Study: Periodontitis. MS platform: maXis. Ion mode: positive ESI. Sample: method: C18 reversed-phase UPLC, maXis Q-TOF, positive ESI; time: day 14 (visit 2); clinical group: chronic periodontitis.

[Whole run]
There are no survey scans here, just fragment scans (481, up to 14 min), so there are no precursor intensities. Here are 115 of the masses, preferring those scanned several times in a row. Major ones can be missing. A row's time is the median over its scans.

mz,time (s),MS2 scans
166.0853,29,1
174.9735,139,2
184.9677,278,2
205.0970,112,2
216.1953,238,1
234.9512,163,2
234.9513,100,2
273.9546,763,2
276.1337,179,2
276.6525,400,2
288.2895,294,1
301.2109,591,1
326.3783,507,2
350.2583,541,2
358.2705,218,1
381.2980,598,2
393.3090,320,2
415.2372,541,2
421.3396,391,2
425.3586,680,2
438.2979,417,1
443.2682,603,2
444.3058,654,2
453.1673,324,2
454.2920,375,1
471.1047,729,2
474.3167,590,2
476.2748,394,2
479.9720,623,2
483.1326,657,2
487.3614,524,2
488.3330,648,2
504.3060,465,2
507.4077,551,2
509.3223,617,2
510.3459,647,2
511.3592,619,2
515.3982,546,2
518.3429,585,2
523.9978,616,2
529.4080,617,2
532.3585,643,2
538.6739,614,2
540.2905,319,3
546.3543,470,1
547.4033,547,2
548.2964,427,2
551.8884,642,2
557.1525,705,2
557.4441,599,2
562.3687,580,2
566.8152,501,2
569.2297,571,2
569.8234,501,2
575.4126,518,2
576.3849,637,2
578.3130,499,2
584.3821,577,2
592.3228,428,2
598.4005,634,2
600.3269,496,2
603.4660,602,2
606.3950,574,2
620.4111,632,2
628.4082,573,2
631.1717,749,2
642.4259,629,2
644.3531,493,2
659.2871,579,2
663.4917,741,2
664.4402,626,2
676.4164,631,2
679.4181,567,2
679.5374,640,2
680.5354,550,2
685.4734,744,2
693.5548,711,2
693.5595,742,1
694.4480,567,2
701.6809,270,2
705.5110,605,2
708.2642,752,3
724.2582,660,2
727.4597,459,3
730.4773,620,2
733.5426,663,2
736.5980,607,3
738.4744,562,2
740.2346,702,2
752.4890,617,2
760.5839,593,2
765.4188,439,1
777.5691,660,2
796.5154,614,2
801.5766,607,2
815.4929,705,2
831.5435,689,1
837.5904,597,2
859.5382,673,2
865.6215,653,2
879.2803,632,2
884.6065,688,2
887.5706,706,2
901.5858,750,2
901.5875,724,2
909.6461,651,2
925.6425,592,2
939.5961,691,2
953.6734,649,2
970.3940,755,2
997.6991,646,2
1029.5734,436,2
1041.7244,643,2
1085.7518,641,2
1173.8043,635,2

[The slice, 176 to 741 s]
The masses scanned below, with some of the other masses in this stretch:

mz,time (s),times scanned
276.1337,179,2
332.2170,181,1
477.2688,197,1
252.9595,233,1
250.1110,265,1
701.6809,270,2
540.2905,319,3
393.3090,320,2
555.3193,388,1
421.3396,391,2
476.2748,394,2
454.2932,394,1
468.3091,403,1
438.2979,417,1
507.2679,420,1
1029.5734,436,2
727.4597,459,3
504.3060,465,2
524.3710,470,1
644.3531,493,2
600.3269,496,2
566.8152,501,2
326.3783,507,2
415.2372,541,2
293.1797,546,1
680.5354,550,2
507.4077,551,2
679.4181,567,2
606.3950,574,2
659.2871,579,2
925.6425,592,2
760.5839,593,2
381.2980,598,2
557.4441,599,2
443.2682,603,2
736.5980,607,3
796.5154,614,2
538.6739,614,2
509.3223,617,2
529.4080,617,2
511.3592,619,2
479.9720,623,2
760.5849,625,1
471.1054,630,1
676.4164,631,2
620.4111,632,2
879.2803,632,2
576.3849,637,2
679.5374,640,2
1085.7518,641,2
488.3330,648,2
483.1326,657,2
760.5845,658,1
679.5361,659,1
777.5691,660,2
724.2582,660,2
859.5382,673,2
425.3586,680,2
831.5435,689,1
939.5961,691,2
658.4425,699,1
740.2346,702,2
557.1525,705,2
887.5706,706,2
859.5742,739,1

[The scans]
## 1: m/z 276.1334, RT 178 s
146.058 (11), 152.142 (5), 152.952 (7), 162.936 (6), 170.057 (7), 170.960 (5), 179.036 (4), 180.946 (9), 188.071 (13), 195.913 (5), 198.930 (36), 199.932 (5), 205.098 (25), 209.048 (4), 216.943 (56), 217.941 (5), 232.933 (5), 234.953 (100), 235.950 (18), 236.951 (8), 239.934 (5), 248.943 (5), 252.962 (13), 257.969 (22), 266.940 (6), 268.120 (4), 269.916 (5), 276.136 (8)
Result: Reads as inorganic or metal-containing ion.

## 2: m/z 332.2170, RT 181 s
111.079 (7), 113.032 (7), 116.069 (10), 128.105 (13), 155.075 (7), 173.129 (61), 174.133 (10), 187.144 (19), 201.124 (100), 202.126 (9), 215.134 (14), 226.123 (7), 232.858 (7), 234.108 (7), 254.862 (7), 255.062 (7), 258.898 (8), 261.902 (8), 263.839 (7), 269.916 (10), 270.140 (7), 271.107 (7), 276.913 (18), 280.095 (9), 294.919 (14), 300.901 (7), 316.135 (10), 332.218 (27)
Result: Candidate ion formulas, none certain: C15H30N3O5+ 0.09. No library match.

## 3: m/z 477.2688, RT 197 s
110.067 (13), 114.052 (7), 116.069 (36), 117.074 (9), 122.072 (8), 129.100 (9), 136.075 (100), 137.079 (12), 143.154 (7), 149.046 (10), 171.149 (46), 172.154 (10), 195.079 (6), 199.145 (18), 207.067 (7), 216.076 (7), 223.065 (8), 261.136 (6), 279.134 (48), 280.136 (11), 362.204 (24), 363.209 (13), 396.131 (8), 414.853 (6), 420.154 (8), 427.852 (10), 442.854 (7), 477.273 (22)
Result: Ion formula probably C24H37N4O6+.
Peaks: 122.072 C6H8N3+ | 136.075 C8H10NO+ | 143.154 C8H19N2+ | 171.149 C9H19N2O+ | 199.145 C10H19N2O2+ | 216.076 C11H10N3O2+ | 279.134 C14H19N2O4+ loss of C10H18N2O2 | 362.204 C19H28N3O4+ loss of C5H9NO2 | 363.209 C23H27N2O2+ | 477.273 C24H37N4O6+ precursor

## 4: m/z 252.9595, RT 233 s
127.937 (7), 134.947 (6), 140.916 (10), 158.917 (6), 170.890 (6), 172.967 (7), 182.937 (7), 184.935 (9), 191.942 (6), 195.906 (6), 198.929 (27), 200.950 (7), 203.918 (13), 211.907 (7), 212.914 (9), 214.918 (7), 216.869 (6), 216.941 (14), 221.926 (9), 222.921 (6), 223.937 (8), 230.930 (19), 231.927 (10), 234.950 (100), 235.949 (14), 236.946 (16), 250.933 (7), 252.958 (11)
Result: Mass differences fit H2O to 234.950, 3 H2O to 198.929. No confident formula. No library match.

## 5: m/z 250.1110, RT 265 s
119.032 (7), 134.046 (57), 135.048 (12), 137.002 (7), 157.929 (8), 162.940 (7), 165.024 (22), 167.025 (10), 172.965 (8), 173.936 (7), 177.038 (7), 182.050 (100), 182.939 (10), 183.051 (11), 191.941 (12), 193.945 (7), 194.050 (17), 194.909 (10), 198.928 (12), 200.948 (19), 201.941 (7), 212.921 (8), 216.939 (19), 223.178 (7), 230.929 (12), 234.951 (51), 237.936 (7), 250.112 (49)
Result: Mass differences fit C4H8 to 194.050, C5H8 to 182.050. No confident formula. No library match.

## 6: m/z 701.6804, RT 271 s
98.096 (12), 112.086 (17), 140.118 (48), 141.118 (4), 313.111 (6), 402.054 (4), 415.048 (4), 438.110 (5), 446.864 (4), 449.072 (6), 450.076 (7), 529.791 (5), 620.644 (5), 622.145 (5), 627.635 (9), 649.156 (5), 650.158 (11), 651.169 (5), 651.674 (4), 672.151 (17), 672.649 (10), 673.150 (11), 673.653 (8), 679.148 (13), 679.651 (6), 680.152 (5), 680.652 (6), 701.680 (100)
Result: Mass differences fit C2H4 to 673.653. No confident formula. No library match.

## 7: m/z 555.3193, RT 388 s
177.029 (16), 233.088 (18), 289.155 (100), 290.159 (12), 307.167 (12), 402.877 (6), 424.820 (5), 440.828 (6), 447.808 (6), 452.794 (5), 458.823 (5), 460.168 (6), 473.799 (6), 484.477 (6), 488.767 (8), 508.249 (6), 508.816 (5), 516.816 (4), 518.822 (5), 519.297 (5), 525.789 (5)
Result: Tentatively Triisobutyl phosphate, CC(C)COP(=O)(OCC(C)C)OCC(C)C or a related isomer (C12H27O4P, [2M+Na]+). Another ion of the same compound would help confirm this.

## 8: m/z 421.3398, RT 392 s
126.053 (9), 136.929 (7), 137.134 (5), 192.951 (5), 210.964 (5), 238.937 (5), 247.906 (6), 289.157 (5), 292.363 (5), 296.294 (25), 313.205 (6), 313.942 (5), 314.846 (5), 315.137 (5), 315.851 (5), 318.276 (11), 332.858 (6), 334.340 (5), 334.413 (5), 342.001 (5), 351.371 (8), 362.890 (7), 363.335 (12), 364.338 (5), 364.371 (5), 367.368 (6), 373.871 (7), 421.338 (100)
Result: Ion formula probably C23H46N2NaO3+. Another ion of the same compound would help confirm this.

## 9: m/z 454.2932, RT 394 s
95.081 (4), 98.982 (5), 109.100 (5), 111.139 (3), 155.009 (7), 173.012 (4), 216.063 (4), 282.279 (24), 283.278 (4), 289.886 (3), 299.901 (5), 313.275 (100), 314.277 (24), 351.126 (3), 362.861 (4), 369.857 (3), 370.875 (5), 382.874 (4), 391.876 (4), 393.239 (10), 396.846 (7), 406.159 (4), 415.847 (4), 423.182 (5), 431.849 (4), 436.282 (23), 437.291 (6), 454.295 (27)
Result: Fragments are those of a lysophosphatidylethanolamine. Mass fits LPE 16:0, C21H44NO7P, as [M+H]+.
Peaks: 109.100 C8H13+ | 282.279 C18H36NO+ loss of C3H9O6P | 313.275 C19H37O3+ loss of C2H8NO4P | 393.239 C19H38O6P+ loss of C2H7NO | 436.282 C21H43NO6P+ loss of H2O | 454.295 C21H45NO7P+ precursor

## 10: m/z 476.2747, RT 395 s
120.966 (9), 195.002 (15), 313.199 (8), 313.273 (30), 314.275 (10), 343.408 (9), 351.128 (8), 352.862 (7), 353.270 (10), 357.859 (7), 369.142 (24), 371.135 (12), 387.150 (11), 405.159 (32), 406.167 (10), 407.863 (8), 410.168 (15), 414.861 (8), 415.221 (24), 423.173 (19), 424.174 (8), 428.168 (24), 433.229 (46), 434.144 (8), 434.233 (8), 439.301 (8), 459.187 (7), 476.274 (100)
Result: Elutes with scan 9, and the two masses fit one molecule, C21H44NO7P, as [M+H]+ there and [M+Na]+ here. Tentatively the lipid LPE 16:0 (C21H44NO7P, [M+Na]+).

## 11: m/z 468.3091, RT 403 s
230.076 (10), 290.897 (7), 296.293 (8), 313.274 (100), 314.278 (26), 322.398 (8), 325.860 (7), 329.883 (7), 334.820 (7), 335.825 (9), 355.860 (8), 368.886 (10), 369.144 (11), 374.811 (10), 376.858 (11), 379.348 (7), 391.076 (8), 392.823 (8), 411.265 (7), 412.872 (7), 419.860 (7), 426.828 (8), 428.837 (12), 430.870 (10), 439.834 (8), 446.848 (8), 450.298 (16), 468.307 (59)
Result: Mass differences fit H2O to 450.298. Candidate ion formulas, none certain: C24H42N3O6+ 0.17. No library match.

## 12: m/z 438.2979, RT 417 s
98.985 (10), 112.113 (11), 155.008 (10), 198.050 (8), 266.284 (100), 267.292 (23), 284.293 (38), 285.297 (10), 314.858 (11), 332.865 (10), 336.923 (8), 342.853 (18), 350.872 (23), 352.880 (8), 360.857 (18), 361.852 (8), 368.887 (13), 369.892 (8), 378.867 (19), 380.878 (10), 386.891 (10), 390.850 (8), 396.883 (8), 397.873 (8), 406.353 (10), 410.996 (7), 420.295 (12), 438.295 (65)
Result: The ion is C21H45NO6P+.
Peaks: 98.985 H4O4P+ | 112.113 C7H14N+ | 266.284 C18H36N+ loss of C3H9O6P | 284.293 C18H38NO+ loss of C3H7O5P | 438.295 C21H45NO6P+ precursor

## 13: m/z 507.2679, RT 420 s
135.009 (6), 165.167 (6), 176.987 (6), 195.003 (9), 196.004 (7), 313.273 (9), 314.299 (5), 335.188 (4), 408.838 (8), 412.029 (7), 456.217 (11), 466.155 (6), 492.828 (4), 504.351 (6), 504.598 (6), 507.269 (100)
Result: Ion formula probably C22H45NaO9P+. This spectrum alone may not be enough to confirm it.

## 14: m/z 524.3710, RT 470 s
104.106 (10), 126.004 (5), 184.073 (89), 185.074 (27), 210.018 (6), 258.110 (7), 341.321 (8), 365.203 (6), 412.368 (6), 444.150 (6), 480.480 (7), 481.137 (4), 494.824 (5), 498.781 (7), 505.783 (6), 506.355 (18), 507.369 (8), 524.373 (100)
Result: Level 3: LPC 18:0 | C26H54NO7P | [M+H]+.
Peaks: 104.106 C5H14NO+ | 184.073 C5H15NO4P+ | 258.110 C8H21NO6P+ | 341.321 C25H41+ | 524.373 C26H55NO7P+ precursor

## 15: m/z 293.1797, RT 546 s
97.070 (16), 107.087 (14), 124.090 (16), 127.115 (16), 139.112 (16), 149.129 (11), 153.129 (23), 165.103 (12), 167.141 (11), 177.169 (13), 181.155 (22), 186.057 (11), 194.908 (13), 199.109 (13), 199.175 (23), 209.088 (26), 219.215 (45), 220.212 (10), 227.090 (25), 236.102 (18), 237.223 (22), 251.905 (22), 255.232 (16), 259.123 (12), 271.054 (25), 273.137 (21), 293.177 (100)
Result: No confident formula. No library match.

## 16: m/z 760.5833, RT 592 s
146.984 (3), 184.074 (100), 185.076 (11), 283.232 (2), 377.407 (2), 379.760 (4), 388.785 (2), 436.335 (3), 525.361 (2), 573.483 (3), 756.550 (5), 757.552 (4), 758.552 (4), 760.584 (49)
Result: Likely formula C42H82NO8P ([M+H]+, ion C42H83NO8P+).
Peaks: 184.074 C5H15NO4P+ | 760.584 C42H83NO8P+ precursor

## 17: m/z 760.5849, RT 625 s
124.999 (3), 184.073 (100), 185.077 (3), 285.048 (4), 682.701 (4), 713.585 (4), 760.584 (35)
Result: phosphatidylcholine; PC 34:1; C42H82NO8P; [M+H]+. Only the total of carbons and double bonds is known.
Peaks: 184.073 C5H15NO4P+ | 760.584 C42H83NO8P+ precursor

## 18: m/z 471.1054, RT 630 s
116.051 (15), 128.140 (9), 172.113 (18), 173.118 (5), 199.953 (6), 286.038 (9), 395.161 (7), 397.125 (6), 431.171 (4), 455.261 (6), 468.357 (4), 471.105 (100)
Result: Candidate ion formulas, none certain: C19H23N2O10S+ 0.10. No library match.

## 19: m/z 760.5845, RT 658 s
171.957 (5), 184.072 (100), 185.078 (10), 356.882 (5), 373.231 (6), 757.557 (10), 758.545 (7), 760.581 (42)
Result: Lipid: PC 34:1 (C42H82NO8P, [M+H]+).
Peaks: 184.072 C5H15NO4P+ | 760.581 C42H83NO8P+ precursor

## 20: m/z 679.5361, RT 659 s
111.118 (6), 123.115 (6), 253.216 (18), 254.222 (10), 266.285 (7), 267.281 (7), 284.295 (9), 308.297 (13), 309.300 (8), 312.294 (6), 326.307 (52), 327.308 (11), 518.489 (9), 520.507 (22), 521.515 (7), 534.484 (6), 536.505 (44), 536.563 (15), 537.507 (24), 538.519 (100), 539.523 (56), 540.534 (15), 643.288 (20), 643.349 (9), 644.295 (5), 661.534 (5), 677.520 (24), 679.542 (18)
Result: Lipid PE-Cer 34:0;O3 (C36H75N2O7P, [M+H]+); chains and positions are not fixed.
Peaks: 111.118 C8H15+ | 253.216 C16H29O2+ | 266.285 C18H36N+ | 267.281 C17H35N2+ | 284.295 C18H38NO+ | 308.297 C20H38NO+ | 326.307 C20H40NO2+ | 536.505 C34H66NO3+ | 538.519 C34H68NO3+ loss of C2H8NO4P | 661.534 C36H74N2O6P+ loss of H2O | 679.542 C36H76N2O7P+ precursor

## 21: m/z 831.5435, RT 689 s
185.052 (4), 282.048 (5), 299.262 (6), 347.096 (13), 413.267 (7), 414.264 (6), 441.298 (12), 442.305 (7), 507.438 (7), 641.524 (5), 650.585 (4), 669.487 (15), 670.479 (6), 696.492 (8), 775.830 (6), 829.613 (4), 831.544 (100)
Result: Mass differences fit C6H10O5 to 669.487, C12H20O10 to 507.438. No confident formula. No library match.

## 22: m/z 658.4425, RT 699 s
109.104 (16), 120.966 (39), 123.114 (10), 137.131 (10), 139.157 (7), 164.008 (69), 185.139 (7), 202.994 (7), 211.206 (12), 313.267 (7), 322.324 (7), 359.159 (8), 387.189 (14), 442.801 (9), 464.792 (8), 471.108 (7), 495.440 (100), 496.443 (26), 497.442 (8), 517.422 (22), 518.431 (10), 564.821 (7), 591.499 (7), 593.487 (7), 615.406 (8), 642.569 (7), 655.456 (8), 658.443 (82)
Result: Likely formula C33H66NO8P ([M+Na]+, ion C33H66NNaO8P+).
Peaks: 164.008 C2H8NNaO4P+ | 211.206 C14H27O+ | 387.189 C17H33NaO6P+ | 517.422 C31H58NaO4+ loss of C2H8NO4P | 518.431 C29H61NO4P+ loss of C4H5NaO4 | 615.406 C31H61NaO8P+ loss of C2H5N | 658.443 C33H66NNaO8P+ precursor

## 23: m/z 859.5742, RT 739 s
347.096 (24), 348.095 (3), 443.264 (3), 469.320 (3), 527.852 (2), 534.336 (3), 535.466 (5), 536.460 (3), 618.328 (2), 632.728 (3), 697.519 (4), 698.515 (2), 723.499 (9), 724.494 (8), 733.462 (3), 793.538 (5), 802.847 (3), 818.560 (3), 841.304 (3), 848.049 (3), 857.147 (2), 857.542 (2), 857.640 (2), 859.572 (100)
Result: Mass differences fit C6H10O5 to 697.519, C12H20O10 to 535.466. No confident formula. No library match.

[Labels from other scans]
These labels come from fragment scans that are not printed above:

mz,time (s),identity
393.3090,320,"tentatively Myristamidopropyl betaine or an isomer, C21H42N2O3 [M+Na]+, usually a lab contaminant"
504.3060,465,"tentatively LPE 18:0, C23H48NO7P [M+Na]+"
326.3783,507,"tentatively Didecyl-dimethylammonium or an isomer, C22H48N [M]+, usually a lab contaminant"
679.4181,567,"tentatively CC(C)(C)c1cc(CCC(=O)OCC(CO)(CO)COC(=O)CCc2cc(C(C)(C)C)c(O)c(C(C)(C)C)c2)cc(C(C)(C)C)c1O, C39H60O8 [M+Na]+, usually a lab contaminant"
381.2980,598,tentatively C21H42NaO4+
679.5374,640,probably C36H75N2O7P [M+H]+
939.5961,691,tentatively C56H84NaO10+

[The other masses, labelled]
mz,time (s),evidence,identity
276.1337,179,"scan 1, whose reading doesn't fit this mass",unknown
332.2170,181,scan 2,unknown
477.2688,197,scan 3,tentatively C24H37N4O6+
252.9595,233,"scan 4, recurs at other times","unknown (perhaps background, or a peak's tail)"
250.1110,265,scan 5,unknown
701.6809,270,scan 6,unknown
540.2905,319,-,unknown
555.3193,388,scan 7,"tentatively Triisobutyl phosphate or an isomer, C12H27O4P [2M+Na]+, usually a lab contaminant"
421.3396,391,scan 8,tentatively C23H46N2NaO3+
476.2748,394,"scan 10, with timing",probably [M+Na]+ of the molecule that gives 454.2932 (LPE 16:0)
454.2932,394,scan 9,"LPE 16:0, C21H44NO7P [M+H]+"
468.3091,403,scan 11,unknown
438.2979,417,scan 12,C21H45NO6P+
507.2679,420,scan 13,tentatively C22H45NaO9P+
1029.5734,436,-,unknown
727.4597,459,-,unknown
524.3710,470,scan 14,"LPC 18:0, C26H54NO7P [M+H]+"
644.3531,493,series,"probably an ethoxylated polymer, one of a series 44.026 Da apart in neutral mass"
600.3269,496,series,"probably an ethoxylated polymer, one of a series 44.026 Da apart in neutral mass"
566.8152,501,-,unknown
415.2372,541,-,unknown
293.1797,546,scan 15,unknown
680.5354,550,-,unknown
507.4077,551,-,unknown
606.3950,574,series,"probably an ethoxylated polymer, one of a series 44.026 Da apart in neutral mass"
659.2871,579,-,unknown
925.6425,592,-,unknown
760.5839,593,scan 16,probably C42H82NO8P [M+H]+
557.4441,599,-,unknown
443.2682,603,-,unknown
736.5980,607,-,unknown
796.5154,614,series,"probably an ethoxylated polymer, one of a series 44.026 Da apart in neutral mass"
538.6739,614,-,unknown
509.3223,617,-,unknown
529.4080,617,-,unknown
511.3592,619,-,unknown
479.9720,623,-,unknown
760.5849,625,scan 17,"PC 34:1, C42H82NO8P [M+H]+"
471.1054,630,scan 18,unknown
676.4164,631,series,"probably an ethoxylated polymer, one of a series 44.026 Da apart in neutral mass"
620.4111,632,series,"probably an ethoxylated polymer, one of a series 44.026 Da apart in neutral mass"
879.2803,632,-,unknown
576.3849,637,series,"probably an ethoxylated polymer, one of a series 44.026 Da apart in neutral mass"
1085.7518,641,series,"probably an ethoxylated polymer, one of a series 44.026 Da apart in neutral mass"
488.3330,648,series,"probably an ethoxylated polymer, one of a series 44.026 Da apart in neutral mass"
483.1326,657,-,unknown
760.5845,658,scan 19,"PC 34:1, C42H82NO8P [M+H]+"
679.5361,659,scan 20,"PE-Cer 34:0;O3, C36H75N2O7P [M+H]+"
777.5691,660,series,"probably an ethoxylated polymer, one of a series 44.026 Da apart in neutral mass"
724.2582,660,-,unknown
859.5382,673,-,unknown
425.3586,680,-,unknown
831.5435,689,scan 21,unknown
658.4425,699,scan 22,probably C33H66NO8P [M+Na]+
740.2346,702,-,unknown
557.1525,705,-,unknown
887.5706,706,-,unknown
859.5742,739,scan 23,unknown

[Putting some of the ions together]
- At 394 s, 2 masses probably come from one molecule, LPE 16:0 (C21H44NO7P): 454.2932 [M+H]+ and 476.2748 [M+Na]+.